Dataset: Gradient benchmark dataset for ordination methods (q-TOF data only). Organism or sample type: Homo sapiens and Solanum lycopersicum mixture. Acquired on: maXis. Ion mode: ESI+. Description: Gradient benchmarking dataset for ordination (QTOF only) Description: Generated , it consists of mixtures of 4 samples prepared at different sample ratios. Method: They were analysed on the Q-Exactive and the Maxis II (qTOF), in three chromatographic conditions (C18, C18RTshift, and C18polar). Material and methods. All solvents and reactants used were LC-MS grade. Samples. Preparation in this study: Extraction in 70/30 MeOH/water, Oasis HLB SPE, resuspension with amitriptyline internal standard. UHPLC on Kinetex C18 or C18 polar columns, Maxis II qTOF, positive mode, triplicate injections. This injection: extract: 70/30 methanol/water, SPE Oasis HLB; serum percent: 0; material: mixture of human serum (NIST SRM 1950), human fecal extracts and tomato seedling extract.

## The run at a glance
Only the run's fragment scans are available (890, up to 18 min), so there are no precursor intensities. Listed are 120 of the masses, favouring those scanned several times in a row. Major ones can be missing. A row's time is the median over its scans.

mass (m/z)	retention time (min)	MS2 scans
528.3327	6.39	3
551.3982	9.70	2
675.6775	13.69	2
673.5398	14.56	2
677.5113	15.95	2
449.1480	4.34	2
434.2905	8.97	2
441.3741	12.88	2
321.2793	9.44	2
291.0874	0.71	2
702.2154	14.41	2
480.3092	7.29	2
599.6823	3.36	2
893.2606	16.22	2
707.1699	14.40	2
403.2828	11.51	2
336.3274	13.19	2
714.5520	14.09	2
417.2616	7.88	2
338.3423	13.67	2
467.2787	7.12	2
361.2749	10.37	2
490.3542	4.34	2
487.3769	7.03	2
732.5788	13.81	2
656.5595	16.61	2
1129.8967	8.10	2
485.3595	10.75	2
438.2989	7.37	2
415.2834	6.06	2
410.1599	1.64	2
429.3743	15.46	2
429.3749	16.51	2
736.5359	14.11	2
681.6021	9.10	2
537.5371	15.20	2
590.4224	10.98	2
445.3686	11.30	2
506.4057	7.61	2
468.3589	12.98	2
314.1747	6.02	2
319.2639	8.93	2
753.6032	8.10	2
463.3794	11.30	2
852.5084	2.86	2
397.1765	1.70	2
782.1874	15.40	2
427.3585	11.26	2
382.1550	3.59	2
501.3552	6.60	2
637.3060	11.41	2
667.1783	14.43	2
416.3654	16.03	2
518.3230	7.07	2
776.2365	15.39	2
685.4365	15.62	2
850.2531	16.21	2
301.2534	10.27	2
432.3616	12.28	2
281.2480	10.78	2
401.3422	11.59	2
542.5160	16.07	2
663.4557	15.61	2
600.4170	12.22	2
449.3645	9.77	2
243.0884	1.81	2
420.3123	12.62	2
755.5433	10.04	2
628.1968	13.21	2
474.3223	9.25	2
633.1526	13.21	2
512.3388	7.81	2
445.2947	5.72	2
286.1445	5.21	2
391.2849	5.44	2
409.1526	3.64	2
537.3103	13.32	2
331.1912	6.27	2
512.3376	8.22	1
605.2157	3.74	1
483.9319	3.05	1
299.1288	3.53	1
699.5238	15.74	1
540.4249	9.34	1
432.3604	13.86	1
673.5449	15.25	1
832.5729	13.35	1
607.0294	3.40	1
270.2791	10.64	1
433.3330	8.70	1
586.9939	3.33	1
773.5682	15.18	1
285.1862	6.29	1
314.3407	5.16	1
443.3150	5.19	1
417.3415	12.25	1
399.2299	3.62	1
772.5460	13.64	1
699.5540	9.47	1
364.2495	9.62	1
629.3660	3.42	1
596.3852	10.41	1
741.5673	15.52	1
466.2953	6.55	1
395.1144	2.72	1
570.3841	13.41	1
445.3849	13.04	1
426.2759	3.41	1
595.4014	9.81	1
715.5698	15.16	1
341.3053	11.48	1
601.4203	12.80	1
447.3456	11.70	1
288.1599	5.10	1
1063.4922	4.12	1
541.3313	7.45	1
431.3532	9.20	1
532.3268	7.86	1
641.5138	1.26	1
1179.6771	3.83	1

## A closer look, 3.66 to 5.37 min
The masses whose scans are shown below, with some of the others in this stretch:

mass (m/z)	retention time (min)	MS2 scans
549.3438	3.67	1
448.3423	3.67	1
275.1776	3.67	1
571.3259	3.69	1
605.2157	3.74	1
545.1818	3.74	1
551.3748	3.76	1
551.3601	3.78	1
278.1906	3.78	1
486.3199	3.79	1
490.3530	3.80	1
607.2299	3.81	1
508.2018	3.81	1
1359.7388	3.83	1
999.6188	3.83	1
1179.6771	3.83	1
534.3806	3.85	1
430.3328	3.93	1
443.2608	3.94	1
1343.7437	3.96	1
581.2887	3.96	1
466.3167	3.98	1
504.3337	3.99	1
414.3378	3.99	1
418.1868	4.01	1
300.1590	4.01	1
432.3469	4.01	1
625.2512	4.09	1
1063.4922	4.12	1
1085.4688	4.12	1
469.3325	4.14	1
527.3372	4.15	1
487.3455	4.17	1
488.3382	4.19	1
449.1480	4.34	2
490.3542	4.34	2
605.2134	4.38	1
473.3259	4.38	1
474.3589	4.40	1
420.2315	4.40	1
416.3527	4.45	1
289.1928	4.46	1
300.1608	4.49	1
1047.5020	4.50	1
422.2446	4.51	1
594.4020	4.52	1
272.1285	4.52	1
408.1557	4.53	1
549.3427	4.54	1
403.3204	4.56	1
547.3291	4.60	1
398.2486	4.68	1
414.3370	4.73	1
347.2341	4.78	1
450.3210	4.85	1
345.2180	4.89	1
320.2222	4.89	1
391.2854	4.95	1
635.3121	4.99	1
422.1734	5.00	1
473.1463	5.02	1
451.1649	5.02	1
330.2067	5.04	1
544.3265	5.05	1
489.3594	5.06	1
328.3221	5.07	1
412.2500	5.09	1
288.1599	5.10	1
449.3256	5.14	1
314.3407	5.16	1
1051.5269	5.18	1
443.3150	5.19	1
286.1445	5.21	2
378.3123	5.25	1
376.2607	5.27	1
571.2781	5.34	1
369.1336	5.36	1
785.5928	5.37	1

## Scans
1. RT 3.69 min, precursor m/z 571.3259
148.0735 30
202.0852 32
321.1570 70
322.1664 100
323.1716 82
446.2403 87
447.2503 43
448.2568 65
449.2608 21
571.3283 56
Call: Tentative composition C32H44N4NaO4+. (p = 0.66).
Annotated peaks: 148.0735 C7H11NNaO+; 202.0852 C10H10N4O+•; 446.2403 C25H33N3NaO3+; 447.2503 C27H36NaO4+; 448.2568 C25H35N3NaO3+; 571.3283 precursor

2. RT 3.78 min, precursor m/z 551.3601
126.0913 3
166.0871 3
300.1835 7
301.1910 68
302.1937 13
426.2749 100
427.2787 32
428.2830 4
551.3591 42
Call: Tentative composition C32H47N4O4+. (p = 0.50).
Annotated peaks: 301.1910 C18H25N2O2+; 426.2749 C25H36N3O3+; 551.3591 precursor

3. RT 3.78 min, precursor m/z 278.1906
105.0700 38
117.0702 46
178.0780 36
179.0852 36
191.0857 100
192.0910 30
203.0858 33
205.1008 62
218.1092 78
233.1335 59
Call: Ion formula C20H24N+; adduct and structure open. (p = 1.00). Likely class: Dibenzocycloheptenes.
Annotated peaks: 105.0700 C8H9+; 117.0702 C9H9+; 178.0780 C14H10+•; 179.0852 C14H11+ (C6H13N lost); 191.0857 C15H11+ (C5H13N lost); 205.1008 C16H13+ (C4H11N lost); 218.1092 C17H14+•; 233.1335 C18H17+ (C2H7N lost)

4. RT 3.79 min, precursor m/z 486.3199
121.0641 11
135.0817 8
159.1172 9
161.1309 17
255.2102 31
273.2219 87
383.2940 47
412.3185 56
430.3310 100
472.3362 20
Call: Losses from the precursor: C2H2O3 to 412.3185. By mass alone: 159.1172 C12H15+. No confident formula. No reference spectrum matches.

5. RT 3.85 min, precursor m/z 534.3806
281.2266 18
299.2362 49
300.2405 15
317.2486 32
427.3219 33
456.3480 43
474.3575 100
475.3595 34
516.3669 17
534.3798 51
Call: Ion C31H52NO6+, likely [M+H]+ of C31H51NO6; structure open. (p = 0.73).
Annotated peaks: 281.2266 C21H29+; 299.2362 C21H31O+; 317.2486 C21H33O2+; 427.3219 C28H43O3+; 456.3480 C29H46NO3+ (C2H6O3 lost); 474.3575 C29H48NO4+ (C2H4O2 lost); 516.3669 C31H50NO5+ (H2O lost); 534.3798 precursor

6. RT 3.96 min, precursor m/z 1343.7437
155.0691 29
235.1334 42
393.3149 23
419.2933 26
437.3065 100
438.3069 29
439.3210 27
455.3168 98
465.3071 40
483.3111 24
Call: Ion C72H111O23+, likely [M+H]+ of C72H110O23; structure open. (p = 0.78).
Possible structures for C72H110O23 [M+H]+ (probability): CC1CCC2(C(=O)OC3OC(CO)C(O)C(O)C3O)CCC3(C)C(=CCC4C5(C)CC(O)C(O)C(C)(C(=O)OC6C(O)CC7(C)C(CCC8(C)C7CC=C7C9C(C(=O)OC%10OC(CO)C(O)C(O)C%10O)(CCC(C)C9(C)O)CCC78C)C6(C)C(=O)O)C5CCC43C)C2C1(C)O, p=0.18; CC1CCC2(C(=O)OC3OC(CO)C(O)C(O)C3O)CCC3(C)C(=CCC4C5(C)CC(O)C(OC(=O)C6(C)C(O)C(O)CC7(C)C6CCC6(C)C7CC=C7C8C(O)C(C)(C)CCC8(C(=O)OC8OC(CO)C(O)C(O)C8O)CCC76C)C(C)(C(=O)O)C5CCC43C)C2C1(C)O, p=0.10; CC1CCC2(C(=O)OC3OC(CO)C(O)C(O)C3O)CCC3(C)C(=CCC4C5(C)CC(O)C(O)C(C)(C(=O)OC6C(O)CC7(C)C(CCC8(C)C7CC=C7C9C(O)C(C)(C)CCC9(C(=O)OC9OC(CO)C(O)C(O)C9O)CCC78C)C6(C)C(=O)O)C5CCC43C)C2C1(C)O, p=0.05; something else, p=0.67
Annotated peaks: 235.1334 C14H19O3+; 393.3149 C28H41O+; 419.2933 C29H39O2+; 437.3065 C29H41O3+; 439.3210 C29H43O3+; 455.3168 C29H43O4+; 465.3071 C23H45O9+; 483.3111 C30H43O5+

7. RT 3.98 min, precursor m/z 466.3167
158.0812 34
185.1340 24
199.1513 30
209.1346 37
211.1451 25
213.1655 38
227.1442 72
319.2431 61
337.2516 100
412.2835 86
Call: Tentative: glycocholic acid (C26H43NO6, [M+H]+), CC(CCC(=O)NCC(=O)O)C1CCC2C3C(O)CC4CC(O)CCC4(C)C3CC(O)C12C, or a close isomer. Compound class: Steroids and steroid derivatives.
Annotated peaks: 158.0812 C7H12NO3+; 227.1442 C16H19O+; 319.2431 C24H31+; 337.2516 C24H33O+; 412.2835 C26H38NO3+ (3 H2O lost)

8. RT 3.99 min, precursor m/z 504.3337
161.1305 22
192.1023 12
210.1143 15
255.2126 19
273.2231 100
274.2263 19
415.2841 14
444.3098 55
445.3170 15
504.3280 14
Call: Tentative composition C29H46NO6+. A better scan would help confirm this.

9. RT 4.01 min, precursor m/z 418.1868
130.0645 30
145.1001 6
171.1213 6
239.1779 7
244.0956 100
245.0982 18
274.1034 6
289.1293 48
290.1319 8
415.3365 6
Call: By mass alone: 130.0645 C9H8N+. Often a marker: 130.0645 (indole methylene); isomers are possible. No confident formula. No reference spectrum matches.

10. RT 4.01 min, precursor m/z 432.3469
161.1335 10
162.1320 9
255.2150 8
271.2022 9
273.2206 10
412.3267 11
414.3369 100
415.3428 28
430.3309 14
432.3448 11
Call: Ion C27H46NO3+, likely [M+H]+ of C27H45NO3; structure open. (p = 0.93). Likely class: Steroids and steroid derivatives.
Possible structures for C27H45NO3 [M+H]+ (probability): CC1CNC2C(C)C3C(CC4C5CCC6CC(O)CCC6(C)C5CCC43C)OC2(O)C1, p=0.11; CC1CNC2(CC1O)OC1CC3C4CCC5CC(O)CCC5(C)C4CCC3(C)C1C2C, p=0.06; Peimine, CC1CCC2N(C1)CC1C3CC4C(CC(O)C5CC(O)CCC54C)C3CCC1C2(C)O, p=0.04; something else, p=0.79
Annotated peaks: 161.1335 C12H17+; 273.2206 C19H29O+; 414.3369 C27H44NO2+ (H2O lost); 432.3448 precursor

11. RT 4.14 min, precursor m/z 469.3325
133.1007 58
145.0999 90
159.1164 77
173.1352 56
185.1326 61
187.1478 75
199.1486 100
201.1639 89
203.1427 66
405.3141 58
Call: Ion formula C30H45O4+; adduct and structure open. (p = 1.00). Likely class: Prenol lipids.
Annotated peaks: 133.1007 C10H13+; 159.1164 C12H15+; 185.1326 C14H17+; 187.1478 C14H19+; 199.1486 C15H19+; 201.1639 C15H21+; 203.1427 C14H19O+; 405.3141 C29H41O+ (CH2O2 + H2O lost)

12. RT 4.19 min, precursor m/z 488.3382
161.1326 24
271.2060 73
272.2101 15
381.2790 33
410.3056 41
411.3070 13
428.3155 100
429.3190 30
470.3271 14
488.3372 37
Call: Ion C29H46NO5+, likely [M+H]+ of C29H45NO5; structure open. (p = 0.97). Likely class: Steroids and steroid derivatives.
Annotated peaks: 161.1326 C12H17+; 271.2060 C19H27O+; 381.2790 C26H37O2+; 410.3056 C27H40NO2+ (C2H6O3 lost); 428.3155 C27H42NO3+ (C2H4O2 lost); 470.3271 C29H44NO4+ (H2O lost); 488.3372 precursor

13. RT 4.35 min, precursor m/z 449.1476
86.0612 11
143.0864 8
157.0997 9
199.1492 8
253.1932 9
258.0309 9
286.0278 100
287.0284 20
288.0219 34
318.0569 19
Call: Tentative composition C22H26ClN2O6+. (p = 0.54).
Possible structures for C22H25ClN2O6 [M+H]+ (probability): CCOC(=O)c1c(COCCNC(C)=O)nc(C)c(C(=O)OC)c1-c1ccccc1Cl (in silico), p=0.12; something else, p=0.88
Annotated peaks: 143.0864 C11H11+; 199.1492 C15H19+; 258.0309 C14H9ClNO2+; 286.0278 C15H9ClNO3+; 318.0569 C19H11ClN2O+•

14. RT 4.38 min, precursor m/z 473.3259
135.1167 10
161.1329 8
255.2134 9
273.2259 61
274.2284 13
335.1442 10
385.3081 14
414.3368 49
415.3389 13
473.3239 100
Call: By mass alone: 161.1329 C12H17+, 135.1167 C10H15+. No confident formula. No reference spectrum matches.

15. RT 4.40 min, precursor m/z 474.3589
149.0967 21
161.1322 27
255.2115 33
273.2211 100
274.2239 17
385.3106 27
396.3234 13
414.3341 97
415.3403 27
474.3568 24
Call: Ion formula C29H48NO4+; adduct and structure open. (p = 0.96). Likely class: Steroids and steroid derivatives. A better scan would help confirm this.
Annotated peaks: 149.0967 C10H13O+; 161.1322 C12H17+; 255.2115 C19H27+; 273.2211 C19H29O+; 385.3106 C26H41O2+ (C3H7NO2 lost); 474.3568 precursor

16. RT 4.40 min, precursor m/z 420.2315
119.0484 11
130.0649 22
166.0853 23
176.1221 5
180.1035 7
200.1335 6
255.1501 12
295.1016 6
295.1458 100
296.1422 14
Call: Tentative composition C25H30N3O3+. A better scan would help confirm this. (p = 0.71).
Annotated peaks: 119.0484 C8H7O+; 130.0649 C9H8N+; 255.1501 C16H19N2O+; 295.1458 C18H19N2O2+; 296.1422 C22H18N+

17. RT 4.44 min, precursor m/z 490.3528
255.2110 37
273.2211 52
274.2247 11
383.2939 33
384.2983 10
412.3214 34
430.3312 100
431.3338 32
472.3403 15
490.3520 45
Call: Ion C29H48NO5+, likely [M+H]+ of C29H47NO5; structure open. (p = 0.94). Likely class: Steroids and steroid derivatives.
Possible structures for C29H47NO5 [M+H]+ (probability): CC(=O)OC1CC(CO)CNC12OC1CC3C4CCC5CC(O)CCC5(C)C4CCC3(C)C1C2C (in silico), p=0.15; CC(=O)OC1CCC2(C)C(CCC3C2CCC2(C)C3CC3OC4(NCC(CO)CC4O)C(C)C32)C1 (in silico), p=0.03; something else, p=0.82
Annotated peaks: 255.2110 C19H27+; 273.2211 C19H29O+; 383.2939 C26H39O2+; 412.3214 C27H42NO2+ (C2H6O3 lost); 430.3312 C27H44NO3+ (C2H4O2 lost); 472.3403 C29H46NO4+ (H2O lost); 490.3520 precursor

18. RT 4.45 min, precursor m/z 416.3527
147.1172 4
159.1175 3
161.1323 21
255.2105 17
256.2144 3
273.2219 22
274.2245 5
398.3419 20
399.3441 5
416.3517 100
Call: C27H45NO2, [M+H]+: Tomatidine or an isomer (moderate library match). CC1CCC2(NC1)OC1CC3C4CCC5CC(O)CCC5(C)C4CCC3(C)C1C2C. Class: Steroids and steroid derivatives.
Annotated peaks: 147.1172 C11H15+; 159.1175 C12H15+; 161.1323 C12H17+; 255.2105 C19H27+; 273.2219 C19H29O+; 398.3419 C27H44NO+ (H2O lost); 416.3517 precursor

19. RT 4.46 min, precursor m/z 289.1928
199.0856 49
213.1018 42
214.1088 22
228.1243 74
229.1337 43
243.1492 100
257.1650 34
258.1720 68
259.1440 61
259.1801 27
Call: Tentative composition C17H25N2O2+. A better scan would help confirm this. (p = 0.71).
Annotated peaks: 229.1337 C14H17N2O+ (C3H8O lost); 243.1492 C15H19N2O+ (C2H6O lost); 257.1650 C16H21N2O+ (CH4O lost); 258.1720 C16H22N2O+•; 259.1440 C15H19N2O2+ (C2H6 lost); 259.1801 C16H23N2O+ (CH2O lost)

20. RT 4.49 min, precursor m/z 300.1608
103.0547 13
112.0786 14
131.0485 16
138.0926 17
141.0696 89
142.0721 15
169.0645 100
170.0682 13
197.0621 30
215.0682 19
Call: By mass alone: 141.0696 C11H9+, 103.0547 C8H7+. No confident formula. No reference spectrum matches.

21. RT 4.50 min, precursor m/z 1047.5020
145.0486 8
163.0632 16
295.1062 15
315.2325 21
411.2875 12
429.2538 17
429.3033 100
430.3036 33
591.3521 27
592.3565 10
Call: Tentative composition C50H79O23+. Another ion of the same compound would help confirm this.

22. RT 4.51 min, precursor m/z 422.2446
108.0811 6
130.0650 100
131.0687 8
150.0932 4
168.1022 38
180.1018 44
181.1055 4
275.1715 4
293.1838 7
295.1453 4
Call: Ion C25H32N3O3+, likely [M+H]+ of C25H31N3O3; structure open. (p = 0.90).
Annotated peaks: 108.0811 C7H10N+; 130.0650 C9H8N+; 168.1022 C9H14NO2+; 180.1018 C10H14NO2+; 295.1453 C18H19N2O2+

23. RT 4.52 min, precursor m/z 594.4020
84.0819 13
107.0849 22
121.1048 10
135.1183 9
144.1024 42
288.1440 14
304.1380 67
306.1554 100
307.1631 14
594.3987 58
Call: By mass alone: 144.1024 C7H14NO2+, 107.0849 C8H11+. No confident formula. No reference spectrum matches.

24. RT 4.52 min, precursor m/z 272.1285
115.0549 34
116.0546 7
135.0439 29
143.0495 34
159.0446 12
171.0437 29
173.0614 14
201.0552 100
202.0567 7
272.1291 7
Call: Piperyline, C16H17NO3, [M+H]+, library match (level 2). SMILES O1COc2ccc(C=CC=CC(=O)N3CCCC3)cc21. Belongs to Organoheterocyclic compounds / Benzodioxoles.
Annotated peaks: 115.0549 C9H7+; 135.0439 C8H7O2+; 143.0495 C10H7O+; 159.0446 C10H7O2+; 171.0437 C11H7O2+; 201.0552 C12H9O3+ (C4H9N lost); 272.1291 precursor

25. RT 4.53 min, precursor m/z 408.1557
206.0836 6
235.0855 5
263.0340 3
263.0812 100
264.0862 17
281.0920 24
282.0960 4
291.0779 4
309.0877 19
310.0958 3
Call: Ion C22H22N3O5+, likely [M+H]+ of C22H21N3O5; structure open. (p = 0.92).
Possible structures for C22H21N3O5 [M+H]+ (probability): CC(C)C(NC(=O)c1cc2c([nH]c3ccccc32)c(-c2ccc(CO)o2)n1)C(=O)O (in silico), p=0.23; something else, p=0.77
Annotated peaks: 263.0812 C16H11N2O2+; 281.0920 C16H13N2O3+; 291.0779 C17H11N2O3+; 309.0877 C17H13N2O4+ (C5H9NO lost)

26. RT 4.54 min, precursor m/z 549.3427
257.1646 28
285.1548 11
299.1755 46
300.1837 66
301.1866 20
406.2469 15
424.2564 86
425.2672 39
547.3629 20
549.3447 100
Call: Tentative composition C32H45N4O4+. (p = 0.62).
Annotated peaks: 257.1646 C16H21N2O+; 285.1548 C12H21N4O4+; 299.1755 C18H23N2O2+; 300.1837 C18H24N2O2+•; 549.3447 precursor

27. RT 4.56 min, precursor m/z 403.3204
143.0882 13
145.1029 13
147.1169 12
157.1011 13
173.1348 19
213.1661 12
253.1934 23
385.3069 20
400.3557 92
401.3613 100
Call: Ion formula C26H43O3+; adduct and structure open. A better scan would help confirm this. Some main peaks are unassigned, so the spectrum may be mixed.

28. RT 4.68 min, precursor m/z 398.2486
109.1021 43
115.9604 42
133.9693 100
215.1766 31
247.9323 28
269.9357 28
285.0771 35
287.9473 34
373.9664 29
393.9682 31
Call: By mass alone: 109.1021 C8H13+. No confident formula. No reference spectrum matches.

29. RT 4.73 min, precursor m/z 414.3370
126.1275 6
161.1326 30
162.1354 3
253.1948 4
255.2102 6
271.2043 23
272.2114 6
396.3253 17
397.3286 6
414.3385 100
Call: [M+H]+ of C27H43NO2; best candidate, uncertain: Solasodine, CC1CCC2(NC1)OC1CC3C4CC=C5CC(O)CCC5(C)C4CCC3(C)C1C2C. (p = 0.67). Likely class: Steroids and steroid derivatives. A better scan would help confirm this.
Possible structures for C27H43NO2 [M+H]+ (probability): Solasodine, CC1CCC2(NC1)OC1CC3C4CC=C5CC(O)CCC5(C)C4CCC3(C)C1C2C, p=0.67; CC1=C(CCC(C)CN)OC2CC3C4CC=C5CC(O)CCC5(C)C4CCC3(C)C12, p=0.04; CC1CCC2(NC1)OC1CC3C4CC=C5CC(O)CCC5(C)C4CCC3C1(C)C2C, p=0.03; CC1CCC2(NC1)OC1CC3C4CCC5CCC=C(O)C5(C)C4CCC3(C)C1C2C, p=0.03; something else, p=0.23
Annotated peaks: 126.1275 C8H16N+; 161.1326 C12H17+; 253.1948 C19H25+; 255.2102 C19H27+; 396.3253 C27H42NO+ (H2O lost); 414.3385 precursor

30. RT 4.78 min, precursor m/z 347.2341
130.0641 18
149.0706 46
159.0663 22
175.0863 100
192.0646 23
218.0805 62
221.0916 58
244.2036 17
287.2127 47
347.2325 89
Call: Ion C20H31N2O3+, likely [M+H]+ of C20H30N2O3; structure open. (p = 0.88).
Annotated peaks: 149.0706 C8H9N2O+; 175.0863 C10H11N2O+; 218.0805 C12H12NO3+; 221.0916 C11H13N2O3+; 287.2127 C18H27N2O+ (C2H4O2 lost); 347.2325 precursor

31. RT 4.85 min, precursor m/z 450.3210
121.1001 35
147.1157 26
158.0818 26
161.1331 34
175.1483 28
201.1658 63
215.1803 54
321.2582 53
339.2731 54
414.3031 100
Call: Tentative composition C26H44NO5+. A better scan would help confirm this.

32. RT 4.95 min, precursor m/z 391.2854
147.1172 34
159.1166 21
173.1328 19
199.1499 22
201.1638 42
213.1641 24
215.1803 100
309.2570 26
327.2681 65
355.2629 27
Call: 12-Ketolithocholic acid, C24H38O4, [M+H]+, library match (level 2). SMILES CC(CCC(=O)O)C1CCC2C3CCC4CC(O)CCC4(C)C3CC(=O)C12C. Class: Lipids and lipid-like molecules / Steroids and steroid derivatives.
Annotated peaks: 147.1172 C11H15+; 159.1166 C12H15+; 173.1328 C13H17+; 201.1638 C15H21+; 213.1641 C16H21+; 215.1803 C16H23+; 309.2570 C23H33+; 327.2681 C23H35O+ (CH2O2 + H2O lost); 355.2629 C24H35O2+ (2 H2O lost)

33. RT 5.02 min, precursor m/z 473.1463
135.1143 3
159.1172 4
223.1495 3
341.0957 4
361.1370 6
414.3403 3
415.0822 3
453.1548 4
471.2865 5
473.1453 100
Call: [M+Na]+ of C22H27ClN2O6, probably N-acetylamlodipine, CCOC(=O)C1=C(COCCNC(C)=O)NC(C)=C(C(=O)OC)C1c1ccccc1Cl. Another ion of the same compound would help confirm this. (p = 0.72).
Annotated peaks: 159.1172 C12H15+; 223.1495 C17H19+; 341.0957 C20H18ClO3+; 361.1370 C16H22N2NaO6+; 473.1453 precursor

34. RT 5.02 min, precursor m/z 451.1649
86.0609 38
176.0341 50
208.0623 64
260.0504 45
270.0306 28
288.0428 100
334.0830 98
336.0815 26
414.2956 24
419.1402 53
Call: Appears at about the same time as scan 33, and the two masses fit one molecule, C22H27ClN2O6, as [M+Na]+ there and [M+H]+ here. So this ion is probably C22H28ClN2O6+.
Possible structures for C22H27ClN2O6 [M+H]+ (probability): N-acetylamlodipine, CCOC(=O)C1=C(COCCNC(C)=O)NC(C)=C(C(=O)OC)C1c1ccccc1Cl, p=0.51; something else, p=0.49
Annotated peaks: 86.0609 C4H8NO+; 176.0341 C9H6NO3+; 208.0623 C13H8N2O+•; 270.0306 C12H11ClO5+•; 288.0428 C15H11ClNO3+; 334.0830 C17H17ClNO4+

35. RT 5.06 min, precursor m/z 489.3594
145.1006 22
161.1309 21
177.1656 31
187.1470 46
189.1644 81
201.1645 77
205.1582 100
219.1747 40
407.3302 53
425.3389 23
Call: [M+H]+ of C30H48O5: euscaphic acid, CC1CCC2(C(=O)O)CCC3(C)C(=CCC4C5(C)CC(O)C(O)C(C)(C)C5CCC43C)C2C1(C)O, or an isomer much like it. (p = 0.91). Likely class: Prenol lipids.
Possible structures for C30H48O5 [M+H]+ (probability): euscaphic acid, CC1CCC2(C(=O)O)CCC3(C)C(=CCC4C5(C)CC(O)C(O)C(C)(C)C5CCC43C)C2C1(C)O, p=0.24; arjunic acid, CC1(C)CCC2(C(=O)O)CCC3(C)C(=CCC4C5(C)CC(O)C(O)C(C)(C)C5CCC43C)C2C1O, p=0.07; CC(C(=O)O)C1(O)CCC2C3=CCC4C5(C)CC(O)C(O)C(C)(C)C5CCC4(C)C3(C)CCC21C, p=0.04; CC1(C)CCC2(C(=O)O)CCC3(C)C(=CCC4C5(C)CC(O)C(O)C(C)(C)C5CCC43C)C2(O)C1, p=0.04; something else, p=0.61
Annotated peaks: 145.1006 C11H13+; 189.1644 C14H21+; 201.1645 C15H21+; 205.1582 C14H21O+; 219.1747 C15H23O+; 407.3302 C29H43O+

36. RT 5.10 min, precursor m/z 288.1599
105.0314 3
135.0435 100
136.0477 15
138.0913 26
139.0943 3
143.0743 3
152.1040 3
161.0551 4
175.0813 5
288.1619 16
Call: Piperanine, C17H21NO3, [M+H]+, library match (level 2). SMILES O=C(C=CCCc1ccc2c(c1)OCO2)N1CCCCC1. Belongs to Benzodioxoles.
Annotated peaks: 135.0435 C8H7O2+ methylenedioxybenzyl or methoxybenzoyl; 138.0913 C8H12NO+; 288.1619 precursor

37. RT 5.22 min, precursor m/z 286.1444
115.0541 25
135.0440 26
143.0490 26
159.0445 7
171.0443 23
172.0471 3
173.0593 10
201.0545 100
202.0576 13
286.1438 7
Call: [M+H]+, C17H19NO3, O=C(C=CC=Cc1ccc2c(c1)OCO2)N1CCCCC1, Piperine [level 2]. Compound class: Alkaloids and derivatives.
Annotated peaks: 115.0541 C9H7+; 135.0440 C8H7O2+; 143.0490 C10H7O+; 159.0445 C10H7O2+; 171.0443 C11H7O2+; 173.0593 C11H9O2+; 201.0545 C12H9O3+ (C5H11N lost); 286.1438 precursor

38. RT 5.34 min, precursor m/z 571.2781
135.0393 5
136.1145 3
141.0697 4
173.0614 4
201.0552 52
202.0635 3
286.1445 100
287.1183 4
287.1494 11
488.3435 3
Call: Ion formula C34H39N2O6+; adduct and structure open. (p = 1.00). Likely class: Benzodioxoles.
Annotated peaks: 135.0393 C3H7N2O4+; 141.0697 C11H9+; 201.0552 C12H9O3+; 286.1445 C17H20NO3+; 287.1183 C19H15N2O+

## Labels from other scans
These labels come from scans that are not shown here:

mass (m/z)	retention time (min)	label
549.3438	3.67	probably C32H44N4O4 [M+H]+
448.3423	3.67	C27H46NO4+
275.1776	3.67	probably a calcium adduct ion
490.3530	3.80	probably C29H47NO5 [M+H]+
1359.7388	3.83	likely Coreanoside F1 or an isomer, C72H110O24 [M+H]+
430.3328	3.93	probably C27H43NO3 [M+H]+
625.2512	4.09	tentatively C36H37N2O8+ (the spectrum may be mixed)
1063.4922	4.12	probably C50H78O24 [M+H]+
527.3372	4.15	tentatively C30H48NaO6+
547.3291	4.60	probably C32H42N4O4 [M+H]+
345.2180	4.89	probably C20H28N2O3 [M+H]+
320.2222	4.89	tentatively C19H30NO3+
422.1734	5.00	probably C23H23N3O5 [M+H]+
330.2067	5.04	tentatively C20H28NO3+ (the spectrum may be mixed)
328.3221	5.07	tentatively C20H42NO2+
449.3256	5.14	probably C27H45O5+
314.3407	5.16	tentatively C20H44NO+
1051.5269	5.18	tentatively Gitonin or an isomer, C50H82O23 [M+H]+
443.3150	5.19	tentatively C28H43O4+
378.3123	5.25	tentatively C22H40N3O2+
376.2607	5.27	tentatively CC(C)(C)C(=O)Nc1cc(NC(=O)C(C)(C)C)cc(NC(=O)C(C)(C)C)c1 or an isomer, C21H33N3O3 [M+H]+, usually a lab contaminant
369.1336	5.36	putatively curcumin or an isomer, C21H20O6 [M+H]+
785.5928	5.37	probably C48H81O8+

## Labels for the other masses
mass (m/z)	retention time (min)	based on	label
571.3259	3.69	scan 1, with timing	probably [M+Na]+ of the molecule that gives 549.3438 (C32H44N4O4)
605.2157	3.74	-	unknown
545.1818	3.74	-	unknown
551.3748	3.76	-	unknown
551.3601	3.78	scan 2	tentatively C32H47N4O4+
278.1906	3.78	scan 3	C20H24N+
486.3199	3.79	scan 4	unknown
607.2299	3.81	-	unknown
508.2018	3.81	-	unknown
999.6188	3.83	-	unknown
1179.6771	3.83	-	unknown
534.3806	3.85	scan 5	probably C31H51NO6 [M+H]+
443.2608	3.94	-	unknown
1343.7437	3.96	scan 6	probably C72H110O23 [M+H]+
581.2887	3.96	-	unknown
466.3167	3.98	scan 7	tentatively glycocholic acid or an isomer, C26H43NO6 [M+H]+
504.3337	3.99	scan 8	tentatively C29H46NO6+
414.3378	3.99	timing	probably [M+H-H2O]+ of the molecule that gives 432.3469 (C27H45NO3)
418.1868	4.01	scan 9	unknown
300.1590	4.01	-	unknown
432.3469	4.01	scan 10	probably C27H45NO3 [M+H]+
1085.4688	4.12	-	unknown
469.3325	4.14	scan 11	C30H45O4+
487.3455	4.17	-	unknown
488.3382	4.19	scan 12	probably C29H45NO5 [M+H]+
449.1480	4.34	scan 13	tentatively C22H26ClN2O6+
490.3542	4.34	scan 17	probably C29H47NO5 [M+H]+
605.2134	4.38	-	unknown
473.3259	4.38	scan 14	unknown
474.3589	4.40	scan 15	probably C29H48NO4+
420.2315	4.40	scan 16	tentatively C25H30N3O3+
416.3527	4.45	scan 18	tentatively Tomatidine or an isomer, C27H45NO2 [M+H]+
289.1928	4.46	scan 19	tentatively C17H25N2O2+
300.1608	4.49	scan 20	unknown
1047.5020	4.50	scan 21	tentatively C50H79O23+
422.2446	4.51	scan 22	probably C25H31N3O3 [M+H]+
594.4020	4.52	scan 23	unknown
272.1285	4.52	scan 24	putatively Piperyline, C16H17NO3 [M+H]+
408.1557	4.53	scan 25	probably C22H21N3O5 [M+H]+
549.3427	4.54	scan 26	tentatively C32H45N4O4+
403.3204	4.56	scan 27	probably C26H43O3+ (the spectrum may be mixed)
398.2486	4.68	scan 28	unknown
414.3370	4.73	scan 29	tentatively Solasodine, C27H43NO2 [M+H]+
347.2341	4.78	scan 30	probably C20H30N2O3 [M+H]+
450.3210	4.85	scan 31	tentatively C26H44NO5+
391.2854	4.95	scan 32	putatively 12-Ketolithocholic acid, C24H38O4 [M+H]+
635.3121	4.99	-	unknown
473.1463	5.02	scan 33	likely N-acetylamlodipine, C22H27ClN2O6 [M+Na]+
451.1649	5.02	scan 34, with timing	probably [M+H]+ of the molecule that gives 473.1463 (likely N-acetylamlodipine)
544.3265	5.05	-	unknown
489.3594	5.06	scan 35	euscaphic acid or an isomer, C30H48O5 [M+H]+
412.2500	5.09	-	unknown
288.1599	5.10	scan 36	putatively Piperanine, C17H21NO3 [M+H]+
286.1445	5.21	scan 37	putatively Piperine, C17H19NO3 [M+H]+
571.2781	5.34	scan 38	C34H39N2O6+

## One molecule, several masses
- At 3.67 min, 2 masses probably come from one molecule, C32H44N4O4: 549.3438 [M+H]+ and 571.3259 [M+Na]+.
- At 4.01 min, 2 masses probably come from one molecule, C27H45NO3: 432.3469 [M+H]+ and 414.3378 [M+H-H2O]+.
- At 5.02 min, 2 masses probably come from one molecule, likely N-acetylamlodipine (C22H27ClN2O6): 473.1463 [M+Na]+ and 451.1649 [M+H]+.